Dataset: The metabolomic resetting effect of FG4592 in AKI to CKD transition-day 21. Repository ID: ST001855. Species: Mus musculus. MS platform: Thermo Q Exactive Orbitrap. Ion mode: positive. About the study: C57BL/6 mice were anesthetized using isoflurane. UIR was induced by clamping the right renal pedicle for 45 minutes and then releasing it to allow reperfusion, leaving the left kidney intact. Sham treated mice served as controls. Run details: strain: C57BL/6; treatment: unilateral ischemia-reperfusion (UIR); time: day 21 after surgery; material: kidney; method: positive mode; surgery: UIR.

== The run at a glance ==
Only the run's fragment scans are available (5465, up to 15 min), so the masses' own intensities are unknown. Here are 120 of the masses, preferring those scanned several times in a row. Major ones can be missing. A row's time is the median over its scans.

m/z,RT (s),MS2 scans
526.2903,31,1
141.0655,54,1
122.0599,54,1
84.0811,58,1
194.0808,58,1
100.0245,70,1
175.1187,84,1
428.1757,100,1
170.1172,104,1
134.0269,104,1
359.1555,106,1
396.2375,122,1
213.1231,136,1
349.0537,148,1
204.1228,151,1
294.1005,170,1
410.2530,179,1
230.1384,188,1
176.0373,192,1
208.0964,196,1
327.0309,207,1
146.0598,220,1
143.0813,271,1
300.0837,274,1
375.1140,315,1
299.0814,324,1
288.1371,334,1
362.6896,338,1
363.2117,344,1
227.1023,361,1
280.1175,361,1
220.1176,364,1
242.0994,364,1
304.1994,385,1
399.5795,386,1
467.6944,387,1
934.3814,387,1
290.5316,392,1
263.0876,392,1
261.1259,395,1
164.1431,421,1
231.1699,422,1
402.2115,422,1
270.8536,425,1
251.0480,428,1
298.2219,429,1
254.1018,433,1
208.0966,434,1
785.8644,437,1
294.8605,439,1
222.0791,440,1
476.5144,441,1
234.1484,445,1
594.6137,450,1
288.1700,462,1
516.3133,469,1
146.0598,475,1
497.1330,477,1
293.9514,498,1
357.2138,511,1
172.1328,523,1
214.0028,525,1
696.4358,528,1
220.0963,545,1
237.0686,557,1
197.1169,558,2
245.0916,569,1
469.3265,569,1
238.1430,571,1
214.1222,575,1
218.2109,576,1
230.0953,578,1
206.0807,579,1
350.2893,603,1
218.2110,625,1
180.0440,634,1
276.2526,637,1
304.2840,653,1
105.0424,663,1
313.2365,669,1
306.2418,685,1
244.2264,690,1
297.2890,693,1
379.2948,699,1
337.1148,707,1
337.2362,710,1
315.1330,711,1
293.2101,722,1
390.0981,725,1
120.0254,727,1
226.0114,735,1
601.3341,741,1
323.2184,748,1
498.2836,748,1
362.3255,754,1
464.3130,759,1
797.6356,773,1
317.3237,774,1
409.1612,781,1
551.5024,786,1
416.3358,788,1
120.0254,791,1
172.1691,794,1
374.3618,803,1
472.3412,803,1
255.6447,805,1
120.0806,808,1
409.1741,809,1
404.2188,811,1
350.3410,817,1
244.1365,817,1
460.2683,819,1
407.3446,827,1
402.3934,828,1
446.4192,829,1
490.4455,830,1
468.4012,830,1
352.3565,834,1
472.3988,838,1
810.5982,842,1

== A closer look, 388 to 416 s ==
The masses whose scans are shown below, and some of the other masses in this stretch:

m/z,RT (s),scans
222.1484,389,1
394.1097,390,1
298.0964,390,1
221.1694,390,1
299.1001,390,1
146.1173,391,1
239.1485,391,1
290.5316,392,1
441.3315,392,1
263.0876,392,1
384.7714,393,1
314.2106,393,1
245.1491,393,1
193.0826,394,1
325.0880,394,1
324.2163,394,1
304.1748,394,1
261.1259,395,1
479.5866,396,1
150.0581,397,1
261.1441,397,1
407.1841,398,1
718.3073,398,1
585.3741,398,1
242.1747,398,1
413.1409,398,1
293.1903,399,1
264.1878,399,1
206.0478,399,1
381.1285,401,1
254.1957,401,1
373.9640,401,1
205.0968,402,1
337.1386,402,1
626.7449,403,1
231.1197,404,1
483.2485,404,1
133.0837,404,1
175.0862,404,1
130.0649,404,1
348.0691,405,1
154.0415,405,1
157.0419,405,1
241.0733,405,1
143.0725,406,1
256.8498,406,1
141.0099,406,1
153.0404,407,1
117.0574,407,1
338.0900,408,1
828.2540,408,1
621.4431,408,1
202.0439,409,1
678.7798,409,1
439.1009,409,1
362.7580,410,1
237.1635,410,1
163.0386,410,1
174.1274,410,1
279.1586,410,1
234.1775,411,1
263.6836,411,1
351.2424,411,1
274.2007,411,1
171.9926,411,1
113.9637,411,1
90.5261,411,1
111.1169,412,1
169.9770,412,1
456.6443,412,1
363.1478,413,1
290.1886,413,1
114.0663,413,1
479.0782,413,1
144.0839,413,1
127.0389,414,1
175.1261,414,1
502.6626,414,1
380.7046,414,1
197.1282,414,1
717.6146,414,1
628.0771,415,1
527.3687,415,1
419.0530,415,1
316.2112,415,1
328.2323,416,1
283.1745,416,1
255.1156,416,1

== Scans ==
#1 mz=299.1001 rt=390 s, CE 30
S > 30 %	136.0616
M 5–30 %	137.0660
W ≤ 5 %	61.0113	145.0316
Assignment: Likely 5'-methylthioadenosine, CSCC1OC(n2cnc3c(N)ncnc32)C(O)C1O (C11H15N5O3S, [M+H]+). Confidence 0.84. Likely class: 5'-deoxyribonucleosides. What was isolated is the M+1 isotope of that ion.

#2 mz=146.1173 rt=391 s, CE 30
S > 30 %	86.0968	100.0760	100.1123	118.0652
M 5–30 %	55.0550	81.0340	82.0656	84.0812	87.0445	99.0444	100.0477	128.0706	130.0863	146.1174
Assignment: Composition C7H16NO2+; not identified further. Confidence 0.99.
Peak formulas, by exact mass:
m/z 55.0550 C4H7+ (loss of C3H9NO2)
m/z 82.0656 C5H8N+
m/z 84.0812 C5H10N+ (loss of C2H6O2)
m/z 86.0968 C5H12N+ (loss of C2H4O2)
m/z 87.0445 C4H7O2+ (loss of C3H9N)
m/z 100.0760 C5H10NO+ (loss of C2H6O)
m/z 100.1123 C6H14N+ (loss of CH2O2)
m/z 130.0863 C6H12NO2+ (loss of CH4)
m/z 146.1174 C7H16NO2+ precursor

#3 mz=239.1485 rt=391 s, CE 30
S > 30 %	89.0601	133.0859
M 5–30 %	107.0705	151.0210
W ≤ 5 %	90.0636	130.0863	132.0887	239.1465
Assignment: Composition C10H23O6+; not identified further. Confidence 1.00. Likely class: Organooxygen compounds. Possibly formed in the source.
Peak formulas, by exact mass:
m/z 89.0601 C4H9O2+
m/z 107.0705 C4H11O3+
m/z 133.0859 C6H13O3+
m/z 239.1465 C10H23O6+ precursor

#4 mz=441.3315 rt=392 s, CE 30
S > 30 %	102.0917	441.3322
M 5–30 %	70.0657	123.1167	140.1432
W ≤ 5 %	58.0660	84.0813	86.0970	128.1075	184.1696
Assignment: Likely formula C24H44N2O5 ([M+H]+, ion C24H45N2O5+). Confidence 0.91.
Peak formulas, by exact mass:
m/z 70.0657 C4H8N+
m/z 102.0917 C5H12NO+
m/z 123.1167 C9H15+
m/z 128.1075 C7H14NO+
m/z 140.1432 C9H18N+
m/z 184.1696 C11H22NO+
m/z 441.3322 C24H45N2O5+ precursor

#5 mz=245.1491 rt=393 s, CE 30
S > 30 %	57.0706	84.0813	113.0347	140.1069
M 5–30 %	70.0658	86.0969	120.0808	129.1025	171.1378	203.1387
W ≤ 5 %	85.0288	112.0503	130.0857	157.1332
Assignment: Likely formula C11H20N2O4 ([M+H]+, ion C11H21N2O4+). Confidence 0.95. Likely class: Carboxylic acids and derivatives.
Possible structures for C11H20N2O4 [M+H]+ (probability):
12% 2-acetamido-6-(propanoylamino)hexanoic acid, CCC(=O)NCCCCC(NC(C)=O)C(=O)O (in silico)
88% something else
Peak formulas, by exact mass:
m/z 57.0706 C4H9+
m/z 70.0658 C4H8N+
m/z 84.0813 C5H10N+
m/z 85.0288 C4H5O2+
m/z 86.0969 C5H12N+
m/z 113.0347 C4H5N2O2+
m/z 120.0808 C8H10N+
m/z 129.1025 C6H13N2O+
m/z 140.1069 C8H14NO+
m/z 157.1332 C8H17N2O+ (loss of C3H4O3)
m/z 171.1378 C10H19O2+ (loss of CH2N2O2)
m/z 203.1387 C9H19N2O3+ (loss of C2H2O)

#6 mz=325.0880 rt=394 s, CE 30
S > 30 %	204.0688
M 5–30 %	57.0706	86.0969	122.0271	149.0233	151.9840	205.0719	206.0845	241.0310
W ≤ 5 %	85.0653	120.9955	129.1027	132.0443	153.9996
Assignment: Likely formula C11H20N2O5S2 ([M+H]+, ion C11H21N2O5S2+). Confidence 0.97. Likely class: Carboxylic acids and derivatives.
Possible structures for C11H20N2O5S2 [M+H]+ (probability):
22% CCCCC(=O)NC(CSSCC(N)C(=O)O)C(=O)O (in silico)
78% something else
Peak formulas, by exact mass:
m/z 57.0706 C4H9+
m/z 85.0653 C5H9O+
m/z 86.0969 C5H12N+
m/z 120.9955 C3H5O3S+
m/z 122.0271 C3H8NO2S+
m/z 132.0443 C8H6NO+
m/z 149.0233 C8H5O3+
m/z 151.9840 C3H6NO2S2+
m/z 204.0688 C8H14NO3S+
m/z 206.0845 C8H16NO3S+
m/z 241.0310 C6H13N2O4S2+ (loss of C5H8O)

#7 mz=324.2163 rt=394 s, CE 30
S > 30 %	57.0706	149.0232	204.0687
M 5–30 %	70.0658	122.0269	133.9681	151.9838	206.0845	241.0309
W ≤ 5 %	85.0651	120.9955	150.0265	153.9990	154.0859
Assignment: Composition C18H30NO4+; not identified further. Some main peaks are unassigned, so the spectrum may be mixed.

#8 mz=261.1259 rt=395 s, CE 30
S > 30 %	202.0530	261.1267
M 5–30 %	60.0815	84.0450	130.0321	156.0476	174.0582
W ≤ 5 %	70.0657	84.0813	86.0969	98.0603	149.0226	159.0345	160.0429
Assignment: Neutral losses: C3H9N to 202.0530. Fragments with one fitting formula: 86.0969 C5H12N+, 84.0450 C4H6NO+. No confident formula. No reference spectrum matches.

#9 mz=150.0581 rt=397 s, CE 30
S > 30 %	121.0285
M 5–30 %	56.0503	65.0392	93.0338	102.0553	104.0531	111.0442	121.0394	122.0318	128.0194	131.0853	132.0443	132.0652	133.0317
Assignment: Fragments with one fitting formula: 102.0553 C4H8NO2+. No confident formula. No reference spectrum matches. The spectrum may be mixed.

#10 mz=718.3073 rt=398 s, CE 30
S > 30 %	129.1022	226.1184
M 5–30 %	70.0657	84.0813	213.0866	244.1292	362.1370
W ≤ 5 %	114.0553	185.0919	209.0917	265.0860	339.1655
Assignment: Best ion formula, uncertain: C29H48N7O12S+. Confidence 0.69.
Peak formulas, by exact mass:
m/z 70.0657 C4H8N+
m/z 84.0813 C5H10N+
m/z 114.0553 C5H8NO2+
m/z 129.1022 C6H13N2O+
m/z 213.0866 C9H13N2O4+
m/z 226.1184 C10H16N3O3+
m/z 244.1292 C10H18N3O4+
m/z 362.1370 C18H16N7O2+

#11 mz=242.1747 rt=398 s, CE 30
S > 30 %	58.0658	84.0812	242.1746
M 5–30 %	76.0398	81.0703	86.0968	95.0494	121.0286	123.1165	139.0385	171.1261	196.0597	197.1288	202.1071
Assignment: Likely formula C13H23NO3 ([M+H]+, ion C13H24NO3+). Confidence 0.74.
Peak formulas, by exact mass:
m/z 58.0658 C3H8N+
m/z 76.0398 C2H6NO2+
m/z 81.0703 C6H9+
m/z 84.0812 C5H10N+
m/z 86.0968 C5H12N+
m/z 95.0494 C6H7O+
m/z 121.0286 C7H5O2+
m/z 123.1165 C9H15+
m/z 242.1746 C13H24NO3+ precursor

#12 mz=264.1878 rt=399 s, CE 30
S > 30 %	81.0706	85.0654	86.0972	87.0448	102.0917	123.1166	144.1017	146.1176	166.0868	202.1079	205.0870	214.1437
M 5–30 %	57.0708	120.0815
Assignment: No confident formula. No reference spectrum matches.

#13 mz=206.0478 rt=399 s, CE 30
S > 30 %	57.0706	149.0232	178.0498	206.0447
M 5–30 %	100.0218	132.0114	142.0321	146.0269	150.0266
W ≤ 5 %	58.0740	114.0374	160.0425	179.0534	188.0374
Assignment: Neutral losses: C2H4O2 to 146.0269, CH2O2 + H2O to 142.0321. No confident formula. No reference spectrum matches.

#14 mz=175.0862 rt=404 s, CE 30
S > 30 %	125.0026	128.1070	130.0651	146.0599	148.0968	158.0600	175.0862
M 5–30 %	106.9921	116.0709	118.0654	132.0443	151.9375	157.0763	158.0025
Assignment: Likely formula C10H10N2O ([M+H]+, ion C10H11N2O+).

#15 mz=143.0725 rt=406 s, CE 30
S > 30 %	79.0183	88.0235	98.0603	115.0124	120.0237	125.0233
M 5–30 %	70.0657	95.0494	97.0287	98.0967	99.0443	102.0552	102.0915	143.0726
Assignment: Fragments with one fitting formula: 97.0287 C5H5O2+, 95.0494 C6H7O+. No confident formula. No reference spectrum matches. The spectrum may be mixed.

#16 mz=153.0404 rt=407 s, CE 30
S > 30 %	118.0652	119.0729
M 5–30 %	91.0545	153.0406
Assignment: No confident formula. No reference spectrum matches.

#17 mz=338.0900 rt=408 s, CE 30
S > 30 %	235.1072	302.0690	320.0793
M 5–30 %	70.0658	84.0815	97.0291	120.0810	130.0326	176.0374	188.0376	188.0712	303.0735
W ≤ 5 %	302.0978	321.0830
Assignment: Neutral losses: 2 H2O to 302.0690, C6H10O5 to 176.0374. Fragments with one fitting formula: 120.0810 C8H10N+, 97.0291 C5H5O2+, 84.0815 C5H10N+. Commonly read as 120.0810 (phenylalanine immonium), though other structures fit. No confident formula. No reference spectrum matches.

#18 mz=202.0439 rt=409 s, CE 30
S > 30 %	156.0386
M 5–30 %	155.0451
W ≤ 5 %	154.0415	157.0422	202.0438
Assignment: Composition C9H11ClNO2+; not identified further. What was isolated is the M+2 isotope of that ion.

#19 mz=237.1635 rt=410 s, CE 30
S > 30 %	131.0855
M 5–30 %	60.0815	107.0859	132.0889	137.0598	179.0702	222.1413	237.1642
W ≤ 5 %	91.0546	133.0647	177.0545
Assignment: Best ion formula, uncertain: C18H21+. This spectrum alone may not be enough to confirm it. Confidence 0.83.
Possible structures (probability):
6% 1,1-bis(3,5-dimethylphenyl)ethanol, Cc1cc(C)cc(C(C)(O)c2cc(C)cc(C)c2)c1 as [M+H-H2O]+
4% 4-[1-(3,4-dimethylphenyl)ethenyl]-1,2-dimethylbenzene, C=C(c1ccc(C)c(C)c1)c1ccc(C)c(C)c1 as [M+H]+
3% 1-[1-(3,5-dimethylphenyl)ethenyl]-3,5-dimethylbenzene, C=C(c1cc(C)cc(C)c1)c1cc(C)cc(C)c1 as [M+H]+
87% something else
Peak formulas, by exact mass:
m/z 107.0859 C8H11+
m/z 131.0855 C10H11+
m/z 237.1642 C18H21+ precursor

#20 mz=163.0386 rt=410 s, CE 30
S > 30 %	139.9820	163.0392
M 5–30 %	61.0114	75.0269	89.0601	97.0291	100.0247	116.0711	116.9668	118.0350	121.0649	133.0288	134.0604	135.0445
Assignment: Best ion formula, uncertain: C9H7O3+. This ion alone may not settle the call. The spectrum may be mixed.

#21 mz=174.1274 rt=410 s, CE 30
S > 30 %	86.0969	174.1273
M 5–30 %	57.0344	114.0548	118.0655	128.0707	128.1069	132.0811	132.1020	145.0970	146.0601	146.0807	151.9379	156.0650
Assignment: Best ion formula, uncertain: C12H16N+. The spectrum may be mixed.

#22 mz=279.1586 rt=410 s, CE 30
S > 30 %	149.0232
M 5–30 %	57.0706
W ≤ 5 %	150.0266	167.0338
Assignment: Tentatively Dibutyl phthalate, CCCCOC(=O)c1ccccc1C(=O)OCCCC or a related isomer (C16H22O4, [M+H]+). Confidence 0.55. Likely class: Benzene and substituted derivatives.
Peak formulas, by exact mass:
m/z 57.0706 C4H9+
m/z 149.0232 C8H5O3+

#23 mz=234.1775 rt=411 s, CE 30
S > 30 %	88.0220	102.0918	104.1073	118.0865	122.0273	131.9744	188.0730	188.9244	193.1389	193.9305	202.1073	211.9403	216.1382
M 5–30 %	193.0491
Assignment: No confident formula. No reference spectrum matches.

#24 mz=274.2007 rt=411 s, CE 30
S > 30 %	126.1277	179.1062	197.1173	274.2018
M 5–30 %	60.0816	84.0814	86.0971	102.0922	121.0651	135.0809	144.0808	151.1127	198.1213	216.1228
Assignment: Best ion formula, uncertain: C14H28NO4+. Confidence 0.66.
Peak formulas, by exact mass:
m/z 60.0816 C3H10N+
m/z 84.0814 C5H10N+
m/z 86.0971 C5H12N+
m/z 102.0922 C5H12NO+
m/z 121.0651 C8H9O+
m/z 126.1277 C8H16N+
m/z 135.0809 C9H11O+
m/z 144.0808 C10H10N+
m/z 179.1062 C11H15O2+
m/z 197.1173 C11H17O3+
m/z 216.1228 C10H18NO4+ (loss of C4H10)
m/z 274.2018 C14H28NO4+ precursor

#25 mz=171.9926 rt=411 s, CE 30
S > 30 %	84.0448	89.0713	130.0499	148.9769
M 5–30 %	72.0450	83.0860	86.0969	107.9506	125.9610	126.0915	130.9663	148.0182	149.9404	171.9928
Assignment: No confident formula. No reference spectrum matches.

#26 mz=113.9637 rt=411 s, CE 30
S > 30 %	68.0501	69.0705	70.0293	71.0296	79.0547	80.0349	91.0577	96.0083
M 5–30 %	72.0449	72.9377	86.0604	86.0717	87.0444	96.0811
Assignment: No confident formula. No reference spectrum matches. The spectrum may be mixed.

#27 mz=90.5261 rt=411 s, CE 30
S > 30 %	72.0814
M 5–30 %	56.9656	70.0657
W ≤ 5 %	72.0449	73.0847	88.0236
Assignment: No confident formula. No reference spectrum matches. The spectrum may be mixed.

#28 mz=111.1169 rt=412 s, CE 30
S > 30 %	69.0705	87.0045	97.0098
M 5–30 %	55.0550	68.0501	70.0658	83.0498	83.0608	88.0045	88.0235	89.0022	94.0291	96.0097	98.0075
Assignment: Best ion formula, uncertain: C8H15+. The spectrum may be mixed.

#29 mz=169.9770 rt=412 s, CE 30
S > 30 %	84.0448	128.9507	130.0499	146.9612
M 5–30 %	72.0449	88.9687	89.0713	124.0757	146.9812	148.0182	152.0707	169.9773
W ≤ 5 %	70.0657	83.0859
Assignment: Likely iron adduct ion: FeC4H6N2O2+. Confidence 0.97.

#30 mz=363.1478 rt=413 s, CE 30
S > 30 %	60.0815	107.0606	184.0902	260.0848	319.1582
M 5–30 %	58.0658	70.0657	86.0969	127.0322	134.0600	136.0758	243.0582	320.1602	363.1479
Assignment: Neutral losses: CO2 to 319.1582. Candidate ion formulas, none certain: C17H23N4O3S+, score 0.57. Top candidate: [M+H]+ of C17H22N4O3S. Assuming C17H23N4O3S+: fragments: 319.1582 C16H23N4OS+, 260.0848 C13H14N3OS+, 243.0582 C13H11N2OS+, 184.0902 C8H14N3S+, 136.0758 C8H10NO+, 134.0600 C8H8NO+, 127.0322 C5H7N2S+, 107.0606 C6H7N2+, 86.0969 C5H12N+, 70.0657 C4H8N+, 60.0815 C3H10N+, 58.0658 C3H8N+. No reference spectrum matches.

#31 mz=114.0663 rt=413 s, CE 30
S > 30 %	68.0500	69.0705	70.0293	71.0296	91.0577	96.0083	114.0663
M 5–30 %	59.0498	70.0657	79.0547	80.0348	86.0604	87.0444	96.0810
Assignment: Best ion formula, uncertain: C4H8N3O+. This spectrum alone may not be enough to confirm it. The spectrum may be mixed.

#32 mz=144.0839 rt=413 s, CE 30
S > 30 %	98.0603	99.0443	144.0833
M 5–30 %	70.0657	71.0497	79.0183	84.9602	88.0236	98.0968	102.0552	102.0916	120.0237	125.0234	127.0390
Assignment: Best ion formula, uncertain: C7H14NS+. This spectrum alone may not be enough to confirm it. Some main peaks are unassigned, so the spectrum may be mixed. The spectrum may be mixed.

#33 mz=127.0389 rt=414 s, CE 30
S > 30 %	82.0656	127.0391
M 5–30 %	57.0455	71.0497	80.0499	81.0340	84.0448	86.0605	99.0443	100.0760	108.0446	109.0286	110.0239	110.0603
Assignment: Neutral losses: H2O to 109.0286, CO to 99.0443, CH2O2 to 81.0340. Fragments with one fitting formula: 109.0286 C6H5O2+, 99.0443 C5H7O2+, 81.0340 C5H5O+, 71.0497 C4H7O+. No confident formula. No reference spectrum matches.

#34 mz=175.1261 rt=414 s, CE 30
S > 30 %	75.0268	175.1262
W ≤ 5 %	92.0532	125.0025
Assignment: Best ion formula, uncertain: C8H19N2S+. Confidence 0.80.
Peak formulas, by exact mass:
m/z 75.0268 C3H7S+
m/z 175.1262 C8H19N2S+ precursor

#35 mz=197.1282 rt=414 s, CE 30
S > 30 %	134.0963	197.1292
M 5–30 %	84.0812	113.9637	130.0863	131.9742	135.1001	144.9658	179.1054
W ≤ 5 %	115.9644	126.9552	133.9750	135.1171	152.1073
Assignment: Tentatively alpha-Amino-1H-pyrrole-1-hexanoic acid, NC(CCCCn1cccc1)C(=O)O (C10H16N2O2, [M+H]+). Confidence 0.67. Likely class: Carboxylic acids and derivatives.
Possible structures for C10H16N2O2 [M+H]+ (probability):
67% alpha-Amino-1H-pyrrole-1-hexanoic acid, NC(CCCCn1cccc1)C(=O)O
33% something else
Peak formulas, by exact mass:
m/z 84.0812 C5H10N+
m/z 130.0863 C6H12NO2+ (loss of C4H5N)
m/z 134.0963 C9H12N+ (loss of CH5NO2)
m/z 197.1292 C10H17N2O2+ precursor

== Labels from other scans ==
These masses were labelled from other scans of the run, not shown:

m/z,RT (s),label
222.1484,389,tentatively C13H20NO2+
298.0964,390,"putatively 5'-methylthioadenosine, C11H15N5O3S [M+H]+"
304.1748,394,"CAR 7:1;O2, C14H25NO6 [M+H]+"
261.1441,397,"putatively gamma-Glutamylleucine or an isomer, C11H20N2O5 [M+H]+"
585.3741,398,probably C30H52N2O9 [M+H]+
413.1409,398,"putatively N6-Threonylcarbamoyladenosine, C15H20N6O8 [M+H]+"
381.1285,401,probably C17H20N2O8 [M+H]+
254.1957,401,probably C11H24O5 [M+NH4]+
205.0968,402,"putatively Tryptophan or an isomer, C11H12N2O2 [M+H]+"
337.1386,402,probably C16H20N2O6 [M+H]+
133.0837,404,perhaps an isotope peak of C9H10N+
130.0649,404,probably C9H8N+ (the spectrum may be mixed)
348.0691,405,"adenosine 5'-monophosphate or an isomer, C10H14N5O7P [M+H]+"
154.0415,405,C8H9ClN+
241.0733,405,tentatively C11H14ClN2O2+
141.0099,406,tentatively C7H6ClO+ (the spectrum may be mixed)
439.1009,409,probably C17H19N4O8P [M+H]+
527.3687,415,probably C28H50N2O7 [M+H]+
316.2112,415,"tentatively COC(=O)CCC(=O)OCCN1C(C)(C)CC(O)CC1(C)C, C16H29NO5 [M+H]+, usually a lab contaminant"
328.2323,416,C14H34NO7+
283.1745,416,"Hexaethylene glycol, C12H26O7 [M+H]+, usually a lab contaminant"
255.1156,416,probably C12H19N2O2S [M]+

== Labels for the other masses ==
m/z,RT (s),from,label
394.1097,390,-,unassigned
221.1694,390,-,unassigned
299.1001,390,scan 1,perhaps an isotope peak of C11H16N5O3S+
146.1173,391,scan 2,C7H16NO2+
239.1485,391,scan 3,C10H23O6+
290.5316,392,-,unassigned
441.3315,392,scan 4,probably C24H44N2O5 [M+H]+
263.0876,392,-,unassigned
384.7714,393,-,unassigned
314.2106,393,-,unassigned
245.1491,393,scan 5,probably C11H20N2O4 [M+H]+
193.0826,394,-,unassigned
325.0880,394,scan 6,probably C11H20N2O5S2 [M+H]+
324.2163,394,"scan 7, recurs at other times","probably C18H30NO4+ (the spectrum may be mixed) (perhaps background, or a peak's tail)"
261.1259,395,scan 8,unassigned
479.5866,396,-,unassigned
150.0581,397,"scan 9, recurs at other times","unassigned (perhaps background, or a peak's tail)"
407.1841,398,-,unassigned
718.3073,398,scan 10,tentatively C29H48N7O12S+
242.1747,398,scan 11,probably C13H23NO3 [M+H]+
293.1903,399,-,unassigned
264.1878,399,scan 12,unassigned
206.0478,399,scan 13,unassigned
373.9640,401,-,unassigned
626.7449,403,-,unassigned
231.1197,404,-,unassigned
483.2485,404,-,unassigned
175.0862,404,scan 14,probably C10H10N2O [M+H]+
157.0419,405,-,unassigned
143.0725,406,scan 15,unassigned
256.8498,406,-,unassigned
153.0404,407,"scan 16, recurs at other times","unassigned (perhaps background, or a peak's tail)"
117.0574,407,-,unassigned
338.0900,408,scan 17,unassigned
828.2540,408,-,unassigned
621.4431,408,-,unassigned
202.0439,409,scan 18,perhaps an isotope peak of C9H11ClNO2+
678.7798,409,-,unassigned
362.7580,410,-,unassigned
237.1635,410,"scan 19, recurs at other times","tentatively C18H21+ (perhaps background, or a peak's tail)"
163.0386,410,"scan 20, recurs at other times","tentatively C9H7O3+ (the spectrum may be mixed) (perhaps background, or a peak's tail)"
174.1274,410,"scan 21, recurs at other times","tentatively C12H16N+ (the spectrum may be mixed) (perhaps background, or a peak's tail)"
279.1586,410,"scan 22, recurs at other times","tentatively Dibutyl phthalate or an isomer, C16H22O4 [M+H]+, usually a lab contaminant (perhaps background, or a peak's tail)"
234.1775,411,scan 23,unassigned
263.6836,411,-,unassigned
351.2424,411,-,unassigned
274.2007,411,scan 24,tentatively C14H28NO4+
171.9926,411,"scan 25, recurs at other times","unassigned (perhaps background, or a peak's tail)"
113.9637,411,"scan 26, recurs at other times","unassigned (perhaps background, or a peak's tail)"
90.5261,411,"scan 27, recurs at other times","unassigned (perhaps background, or a peak's tail)"
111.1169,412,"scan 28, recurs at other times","tentatively C8H15+ (the spectrum may be mixed) (perhaps background, or a peak's tail)"
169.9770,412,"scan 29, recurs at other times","probably an iron adduct ion (perhaps background, or a peak's tail)"
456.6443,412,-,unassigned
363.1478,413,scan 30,unassigned
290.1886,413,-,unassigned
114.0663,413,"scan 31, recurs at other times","tentatively C4H8N3O+ (the spectrum may be mixed) (perhaps background, or a peak's tail)"
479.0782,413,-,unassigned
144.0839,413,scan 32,tentatively C7H14NS+ (the spectrum may be mixed)
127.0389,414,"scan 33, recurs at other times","unassigned (perhaps background, or a peak's tail)"
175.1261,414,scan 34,tentatively C8H19N2S+
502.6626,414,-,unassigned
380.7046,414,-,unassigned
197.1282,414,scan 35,"tentatively alpha-Amino-1H-pyrrole-1-hexanoic acid, C10H16N2O2 [M+H]+"
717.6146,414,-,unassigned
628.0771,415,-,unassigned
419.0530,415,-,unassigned